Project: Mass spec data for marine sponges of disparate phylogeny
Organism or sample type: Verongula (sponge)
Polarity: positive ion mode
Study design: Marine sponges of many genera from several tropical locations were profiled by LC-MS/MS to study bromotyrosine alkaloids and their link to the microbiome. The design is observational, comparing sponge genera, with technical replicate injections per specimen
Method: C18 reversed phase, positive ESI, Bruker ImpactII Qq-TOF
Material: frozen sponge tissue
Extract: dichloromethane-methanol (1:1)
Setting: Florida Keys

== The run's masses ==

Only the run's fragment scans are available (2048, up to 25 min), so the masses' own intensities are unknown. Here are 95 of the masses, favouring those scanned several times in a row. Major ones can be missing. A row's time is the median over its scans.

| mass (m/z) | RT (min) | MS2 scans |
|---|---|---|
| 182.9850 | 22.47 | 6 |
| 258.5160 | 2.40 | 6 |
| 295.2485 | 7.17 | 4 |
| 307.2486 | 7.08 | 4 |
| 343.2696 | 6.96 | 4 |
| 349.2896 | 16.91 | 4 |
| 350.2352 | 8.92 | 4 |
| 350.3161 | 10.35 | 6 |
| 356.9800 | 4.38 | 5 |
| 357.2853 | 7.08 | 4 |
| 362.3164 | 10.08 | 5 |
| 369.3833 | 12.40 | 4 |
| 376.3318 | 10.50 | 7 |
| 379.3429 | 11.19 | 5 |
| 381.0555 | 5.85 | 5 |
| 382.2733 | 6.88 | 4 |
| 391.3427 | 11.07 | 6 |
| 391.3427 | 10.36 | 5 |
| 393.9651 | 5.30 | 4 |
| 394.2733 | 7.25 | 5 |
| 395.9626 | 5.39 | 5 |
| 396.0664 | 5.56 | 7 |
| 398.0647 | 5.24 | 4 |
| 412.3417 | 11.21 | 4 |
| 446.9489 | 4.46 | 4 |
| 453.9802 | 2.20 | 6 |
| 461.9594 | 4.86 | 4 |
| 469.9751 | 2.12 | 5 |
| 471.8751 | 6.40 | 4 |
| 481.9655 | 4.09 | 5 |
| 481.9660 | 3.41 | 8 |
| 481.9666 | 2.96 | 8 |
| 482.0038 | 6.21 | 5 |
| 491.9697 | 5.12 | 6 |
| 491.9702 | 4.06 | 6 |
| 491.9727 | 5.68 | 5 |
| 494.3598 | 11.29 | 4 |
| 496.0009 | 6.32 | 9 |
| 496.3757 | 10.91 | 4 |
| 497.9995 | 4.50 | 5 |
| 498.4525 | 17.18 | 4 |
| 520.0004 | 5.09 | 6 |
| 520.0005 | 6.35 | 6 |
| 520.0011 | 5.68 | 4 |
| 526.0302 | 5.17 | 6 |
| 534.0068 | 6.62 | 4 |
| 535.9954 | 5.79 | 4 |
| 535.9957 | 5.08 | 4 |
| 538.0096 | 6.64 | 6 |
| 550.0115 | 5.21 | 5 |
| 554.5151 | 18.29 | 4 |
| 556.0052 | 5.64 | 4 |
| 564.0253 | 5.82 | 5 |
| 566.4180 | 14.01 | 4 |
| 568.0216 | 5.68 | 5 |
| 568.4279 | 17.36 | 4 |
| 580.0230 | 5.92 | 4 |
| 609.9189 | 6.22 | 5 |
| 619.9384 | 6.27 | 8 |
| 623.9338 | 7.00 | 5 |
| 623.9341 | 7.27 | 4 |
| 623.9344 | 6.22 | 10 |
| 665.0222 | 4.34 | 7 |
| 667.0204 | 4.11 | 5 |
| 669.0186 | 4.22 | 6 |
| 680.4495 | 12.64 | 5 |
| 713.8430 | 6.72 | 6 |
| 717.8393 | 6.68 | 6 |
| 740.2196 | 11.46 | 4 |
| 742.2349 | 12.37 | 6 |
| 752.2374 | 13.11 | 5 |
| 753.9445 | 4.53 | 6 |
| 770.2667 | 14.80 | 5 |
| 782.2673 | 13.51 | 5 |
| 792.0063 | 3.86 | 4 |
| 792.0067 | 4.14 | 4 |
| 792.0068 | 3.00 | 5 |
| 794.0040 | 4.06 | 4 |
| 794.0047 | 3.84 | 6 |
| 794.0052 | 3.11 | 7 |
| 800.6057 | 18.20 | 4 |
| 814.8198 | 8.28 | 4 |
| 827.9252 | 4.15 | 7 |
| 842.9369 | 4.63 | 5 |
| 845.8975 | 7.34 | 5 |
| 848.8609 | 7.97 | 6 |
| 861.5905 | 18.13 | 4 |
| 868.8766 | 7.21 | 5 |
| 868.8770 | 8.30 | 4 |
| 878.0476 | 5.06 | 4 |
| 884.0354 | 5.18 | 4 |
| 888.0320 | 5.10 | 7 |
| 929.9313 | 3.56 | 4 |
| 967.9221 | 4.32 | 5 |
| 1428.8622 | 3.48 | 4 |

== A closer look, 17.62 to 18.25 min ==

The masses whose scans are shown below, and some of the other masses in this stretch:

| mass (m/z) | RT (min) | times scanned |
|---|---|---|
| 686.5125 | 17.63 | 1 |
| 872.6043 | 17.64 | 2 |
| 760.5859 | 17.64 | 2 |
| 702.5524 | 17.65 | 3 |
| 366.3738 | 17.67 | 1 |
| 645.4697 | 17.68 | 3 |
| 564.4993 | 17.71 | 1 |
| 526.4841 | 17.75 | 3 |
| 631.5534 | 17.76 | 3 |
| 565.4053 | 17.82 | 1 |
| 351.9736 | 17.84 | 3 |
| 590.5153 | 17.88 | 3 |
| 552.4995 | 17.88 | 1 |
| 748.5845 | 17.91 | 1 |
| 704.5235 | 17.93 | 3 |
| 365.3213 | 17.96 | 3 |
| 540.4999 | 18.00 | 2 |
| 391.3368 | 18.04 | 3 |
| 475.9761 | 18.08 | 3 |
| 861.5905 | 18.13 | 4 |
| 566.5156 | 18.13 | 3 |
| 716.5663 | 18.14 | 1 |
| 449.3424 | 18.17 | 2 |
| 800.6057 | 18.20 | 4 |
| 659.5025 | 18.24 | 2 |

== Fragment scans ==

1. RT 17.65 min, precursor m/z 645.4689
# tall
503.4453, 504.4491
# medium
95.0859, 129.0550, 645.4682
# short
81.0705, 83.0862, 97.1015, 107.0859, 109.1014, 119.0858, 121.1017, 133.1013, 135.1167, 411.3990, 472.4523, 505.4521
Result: Tentative composition C37H66NaO7+. Estimated probability 0.52.
Peak formulas, by exact mass:
81.0705: C6H9+
83.0862: C6H11+
95.0859: C7H11+
97.1015: C7H13+
109.1014: C8H13+
121.1017: C9H13+
129.0550: C6H9O3+
133.1013: C10H13+
645.4682: precursor

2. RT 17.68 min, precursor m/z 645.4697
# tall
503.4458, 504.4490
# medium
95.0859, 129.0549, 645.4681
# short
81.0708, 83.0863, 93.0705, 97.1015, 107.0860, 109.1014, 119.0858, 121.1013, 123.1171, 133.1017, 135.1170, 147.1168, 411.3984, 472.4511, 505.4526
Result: Tentative composition C37H66NaO7+. Estimated probability 0.52.
Peak formulas, by exact mass:
81.0708: C6H9+
83.0863: C6H11+
93.0705: C7H9+
95.0859: C7H11+
97.1015: C7H13+
107.0860: C8H11+
109.1014: C8H13+
119.0858: C9H11+
121.1013: C9H13+
123.1171: C9H15+
129.0549: C6H9O3+
133.1017: C10H13+
645.4681: precursor

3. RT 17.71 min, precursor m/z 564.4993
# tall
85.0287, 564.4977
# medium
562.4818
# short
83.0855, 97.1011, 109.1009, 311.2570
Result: The ion is best explained as C35H66NO4+.
Peak formulas, by exact mass:
83.0855: C6H11+
85.0287: C4H5O2+
97.1011: C7H13+
109.1009: C8H13+
311.2570: C19H35O3+
564.4977: precursor

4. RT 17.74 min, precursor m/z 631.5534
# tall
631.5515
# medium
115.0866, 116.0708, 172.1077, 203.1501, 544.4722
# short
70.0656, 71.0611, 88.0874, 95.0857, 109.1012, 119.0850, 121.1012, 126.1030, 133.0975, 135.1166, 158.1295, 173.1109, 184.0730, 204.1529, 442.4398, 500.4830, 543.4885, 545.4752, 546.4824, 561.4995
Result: Small ions: 172.1077 C7H14N3O2+, 135.1166 C10H15+, 133.0975 C5H13N2O2+, 121.1012 C9H13+, 116.0708 C5H10NO2+, 115.0866 C5H11N2O+, 109.1012 C8H13+, 95.0857 C7H11+, 88.0874 C3H10N3+, 71.0611 C3H7N2+, 70.0656 C4H8N+. No confident formula. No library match.

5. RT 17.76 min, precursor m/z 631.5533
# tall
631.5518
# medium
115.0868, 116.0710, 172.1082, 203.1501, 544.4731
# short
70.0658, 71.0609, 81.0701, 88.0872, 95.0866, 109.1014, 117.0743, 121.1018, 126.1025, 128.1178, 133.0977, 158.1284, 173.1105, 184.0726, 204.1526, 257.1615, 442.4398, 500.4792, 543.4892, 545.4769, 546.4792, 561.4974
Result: Small ions: 158.1284 C7H16N3O+, 126.1025 C6H12N3+, 121.1018 C9H13+, 116.0710 C5H10NO2+, 115.0868 C5H11N2O+, 109.1014 C8H13+, 88.0872 C3H10N3+, 81.0701 C6H9+, 71.0609 C3H7N2+, 70.0658 C4H8N+. No confident formula. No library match.

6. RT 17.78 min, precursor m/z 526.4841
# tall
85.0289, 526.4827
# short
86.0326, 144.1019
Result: CAR 25:0, C32H63NO4, [M+H]+; acylcarnitine by its class-specific fragments.
Peak formulas, by exact mass:
85.0289: C4H5O2+
144.1019: C7H14NO2+
526.4827: precursor

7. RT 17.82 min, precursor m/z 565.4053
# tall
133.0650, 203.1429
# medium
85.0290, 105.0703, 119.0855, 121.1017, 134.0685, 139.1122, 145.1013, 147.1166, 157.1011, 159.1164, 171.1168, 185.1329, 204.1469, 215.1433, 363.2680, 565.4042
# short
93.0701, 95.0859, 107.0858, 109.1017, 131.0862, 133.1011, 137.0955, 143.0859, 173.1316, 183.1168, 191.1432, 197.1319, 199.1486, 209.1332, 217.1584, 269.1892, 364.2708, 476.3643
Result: Level 3: C40H52O2 | [M+H]+ | Canthaxanthin (Euglenanone) or isomer | CC(C=CC=C(C)C=CC1=C(C)C(=O)CCC1(C)C)=CC=CC=C(C)C=CC=C(C)C=CC1=C(C)C(=O)CCC1(C)C.
Peak formulas, by exact mass:
93.0701: C7H9+
95.0859: C7H11+
105.0703: C8H9+
107.0858: C8H11+
109.1017: C8H13+
119.0855: C9H11+
121.1017: C9H13+
131.0862: C10H11+
133.0650: C9H9O+
133.1011: C10H13+
137.0955: C9H13O+
139.1122: C9H15O+
143.0859: C11H11+
145.1013: C11H13+
147.1166: C11H15+
157.1011: C12H13+
159.1164: C12H15+
171.1168: C13H15+
183.1168: C14H15+
185.1329: C14H17+
191.1432: C13H19O+
197.1319: C15H17+
199.1486: C15H19+
203.1429: C14H19O+
209.1332: C16H17+
215.1433: C15H19O+
565.4042: precursor

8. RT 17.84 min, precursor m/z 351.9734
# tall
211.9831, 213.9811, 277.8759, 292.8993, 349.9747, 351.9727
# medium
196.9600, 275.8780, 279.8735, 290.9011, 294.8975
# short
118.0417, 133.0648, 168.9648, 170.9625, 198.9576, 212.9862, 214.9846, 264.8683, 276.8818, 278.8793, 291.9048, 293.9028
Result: Likely inorganic or metal-containing ion. Estimated probability 0.80.

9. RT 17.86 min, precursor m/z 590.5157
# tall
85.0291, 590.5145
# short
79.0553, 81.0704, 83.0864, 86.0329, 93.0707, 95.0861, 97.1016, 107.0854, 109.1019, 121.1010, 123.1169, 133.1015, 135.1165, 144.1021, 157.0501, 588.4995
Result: Small ions: 144.1021 C7H14NO2+, 121.1010 C9H13+, 109.1019 C8H13+, 97.1016 C7H13+, 95.0861 C7H11+, 85.0291 C4H5O2+, 83.0864 C6H11+, 81.0704 C6H9+. Formula candidates: C37H68NO4+ 0.39. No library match.

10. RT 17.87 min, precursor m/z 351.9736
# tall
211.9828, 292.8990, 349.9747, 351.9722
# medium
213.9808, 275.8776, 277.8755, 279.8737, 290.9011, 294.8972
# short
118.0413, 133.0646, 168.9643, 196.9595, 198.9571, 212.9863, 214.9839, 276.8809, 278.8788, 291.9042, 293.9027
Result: Likely inorganic or metal-containing ion. Estimated probability 0.80.

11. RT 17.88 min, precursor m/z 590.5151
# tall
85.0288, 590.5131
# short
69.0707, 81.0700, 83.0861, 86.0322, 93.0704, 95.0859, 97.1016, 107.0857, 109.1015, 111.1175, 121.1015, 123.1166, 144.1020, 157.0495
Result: Formula candidates: C37H68NO4+ 0.81. Under C37H68NO4+: assigned ions: 121.1015 C9H13+, 109.1015 C8H13+, 97.1016 C7H13+, 95.0859 C7H11+, 85.0288 C4H5O2+, 83.0861 C6H11+, 81.0700 C6H9+. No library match.

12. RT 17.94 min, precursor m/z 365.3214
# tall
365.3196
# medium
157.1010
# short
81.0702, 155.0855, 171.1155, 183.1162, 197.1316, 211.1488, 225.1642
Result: Composition C27H41+; not identified further. Estimated probability 0.91. Likely class: Steroids and steroid derivatives. This scan alone may not settle the call.
Peak formulas, by exact mass:
81.0702: C6H9+
155.0855: C12H11+
157.1010: C12H13+
183.1162: C14H15+
211.1488: C16H19+
225.1642: C17H21+
365.3196: precursor

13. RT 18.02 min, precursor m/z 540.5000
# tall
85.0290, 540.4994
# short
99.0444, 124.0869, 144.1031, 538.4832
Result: Composition C33H66NO4+; not identified further. Estimated probability 0.99. Likely class: Fatty Acyls.
Peak formulas, by exact mass:
85.0290: C4H5O2+
99.0444: C5H7O2+
540.4994: precursor

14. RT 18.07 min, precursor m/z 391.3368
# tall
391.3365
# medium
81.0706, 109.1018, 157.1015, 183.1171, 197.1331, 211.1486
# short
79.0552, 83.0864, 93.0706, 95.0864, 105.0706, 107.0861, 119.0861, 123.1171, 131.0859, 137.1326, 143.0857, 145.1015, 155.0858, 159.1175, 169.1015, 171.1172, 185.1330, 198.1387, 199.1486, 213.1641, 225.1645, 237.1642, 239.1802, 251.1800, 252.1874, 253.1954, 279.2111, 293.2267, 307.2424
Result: Tentative composition C29H43+. Estimated probability 0.76.
Peak formulas, by exact mass:
79.0552: C6H7+
81.0706: C6H9+
83.0864: C6H11+
93.0706: C7H9+
95.0864: C7H11+
105.0706: C8H9+
107.0861: C8H11+
109.1018: C8H13+
119.0861: C9H11+
123.1171: C9H15+
131.0859: C10H11+
137.1326: C10H17+
143.0857: C11H11+
145.1015: C11H13+
155.0858: C12H11+
157.1015: C12H13+
159.1175: C12H15+
169.1015: C13H13+
171.1172: C13H15+
183.1171: C14H15+
185.1330: C14H17+
197.1331: C15H17+
199.1486: C15H19+
211.1486: C16H19+
213.1641: C16H21+
225.1645: C17H21+
237.1642: C18H21+
239.1802: C18H23+
251.1800: C19H23+
252.1874: C19H24+•
253.1954: C19H25+
279.2111: C21H27+
293.2267: C22H29+
307.2424: C23H31+
391.3365: precursor

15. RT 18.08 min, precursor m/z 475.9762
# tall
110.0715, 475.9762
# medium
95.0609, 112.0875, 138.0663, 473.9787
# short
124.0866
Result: Small ions: 138.0663 C6H8N3O+, 95.0609 C5H7N2+. No confident formula. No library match.

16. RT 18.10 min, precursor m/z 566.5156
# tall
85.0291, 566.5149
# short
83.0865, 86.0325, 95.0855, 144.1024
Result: Formula candidates: C35H68NO4+ 0.58. Under C35H68NO4+: fragments: 144.1024 C7H14NO2+, 85.0291 C4H5O2+. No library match.

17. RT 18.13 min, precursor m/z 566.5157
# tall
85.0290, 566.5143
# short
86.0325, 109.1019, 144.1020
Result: Small ions: 144.1020 C7H14NO2+, 85.0290 C4H5O2+. Formula candidates: C35H68NO4+ 0.64. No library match.

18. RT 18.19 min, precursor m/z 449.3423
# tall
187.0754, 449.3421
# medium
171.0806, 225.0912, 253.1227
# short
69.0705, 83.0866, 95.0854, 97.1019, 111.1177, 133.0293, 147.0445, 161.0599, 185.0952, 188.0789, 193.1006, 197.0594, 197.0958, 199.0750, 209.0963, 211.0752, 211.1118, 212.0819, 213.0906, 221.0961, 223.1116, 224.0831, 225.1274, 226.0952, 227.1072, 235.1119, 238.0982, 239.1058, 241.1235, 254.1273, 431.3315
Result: Tentative composition C31H45O2+. Estimated probability 0.88.
Peak formulas, by exact mass:
69.0705: C5H9+
83.0866: C6H11+
95.0854: C7H11+
97.1019: C7H13+
111.1177: C8H15+
133.0293: C8H5O2+
147.0445: C9H7O2+
161.0599: C10H9O2+
171.0806: C12H11O+
187.0754: C12H11O2+
193.1006: C15H13+
197.0594: C13H9O2+
197.0958: C14H13O+
199.0750: C13H11O2+
209.0963: C15H13O+
211.0752: C14H11O2+
211.1118: C15H15O+
213.0906: C14H13O2+
221.0961: C16H13O+
223.1116: C16H15O+
224.0831: C15H12O2+•
225.0912: C15H13O2+
225.1274: C16H17O+
227.1072: C15H15O2+
235.1119: C17H15O+
238.0982: C16H14O2+•
239.1058: C16H15O2+
241.1235: C16H17O2+
253.1227: C17H17O2+
431.3315: C31H43O+
449.3421: precursor

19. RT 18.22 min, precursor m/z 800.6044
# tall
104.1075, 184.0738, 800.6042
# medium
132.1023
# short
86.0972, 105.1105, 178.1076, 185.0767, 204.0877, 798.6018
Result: Small ions: 132.1023 C6H14NO2+, 104.1075 C5H14NO+. No confident formula. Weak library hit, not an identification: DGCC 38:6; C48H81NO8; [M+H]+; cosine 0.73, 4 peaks.

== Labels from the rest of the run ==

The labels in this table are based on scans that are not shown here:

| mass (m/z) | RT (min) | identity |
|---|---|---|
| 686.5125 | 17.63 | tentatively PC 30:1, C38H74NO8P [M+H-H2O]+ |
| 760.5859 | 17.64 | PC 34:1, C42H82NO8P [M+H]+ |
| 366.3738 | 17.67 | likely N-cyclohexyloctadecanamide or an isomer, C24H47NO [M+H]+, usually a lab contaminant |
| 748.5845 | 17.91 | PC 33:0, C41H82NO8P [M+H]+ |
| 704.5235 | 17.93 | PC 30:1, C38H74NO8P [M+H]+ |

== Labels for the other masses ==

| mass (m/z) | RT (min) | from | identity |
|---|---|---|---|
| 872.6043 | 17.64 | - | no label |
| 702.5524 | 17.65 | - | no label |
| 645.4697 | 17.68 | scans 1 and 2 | tentatively C37H66NaO7+ |
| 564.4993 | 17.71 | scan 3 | C35H66NO4+ |
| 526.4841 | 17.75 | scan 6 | CAR 25:0, C32H63NO4 [M+H]+ |
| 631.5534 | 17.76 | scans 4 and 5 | no label |
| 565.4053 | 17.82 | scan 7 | tentatively Canthaxanthin (Euglenanone) or an isomer, C40H52O2 [M+H]+ |
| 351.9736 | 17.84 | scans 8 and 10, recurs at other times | probably an inorganic or metal-containing ion (perhaps background, or a peak's tail) |
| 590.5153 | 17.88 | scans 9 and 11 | no label |
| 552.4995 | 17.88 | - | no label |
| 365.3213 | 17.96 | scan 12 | probably C27H41+ |
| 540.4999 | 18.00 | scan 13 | C33H66NO4+ |
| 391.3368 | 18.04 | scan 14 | tentatively C29H43+ |
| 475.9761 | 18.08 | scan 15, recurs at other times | no label (perhaps background, or a peak's tail) |
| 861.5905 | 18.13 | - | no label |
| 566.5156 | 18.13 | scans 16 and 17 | no label |
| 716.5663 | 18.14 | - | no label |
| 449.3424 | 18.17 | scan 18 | tentatively C31H45O2+ |
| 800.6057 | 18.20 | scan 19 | no label |
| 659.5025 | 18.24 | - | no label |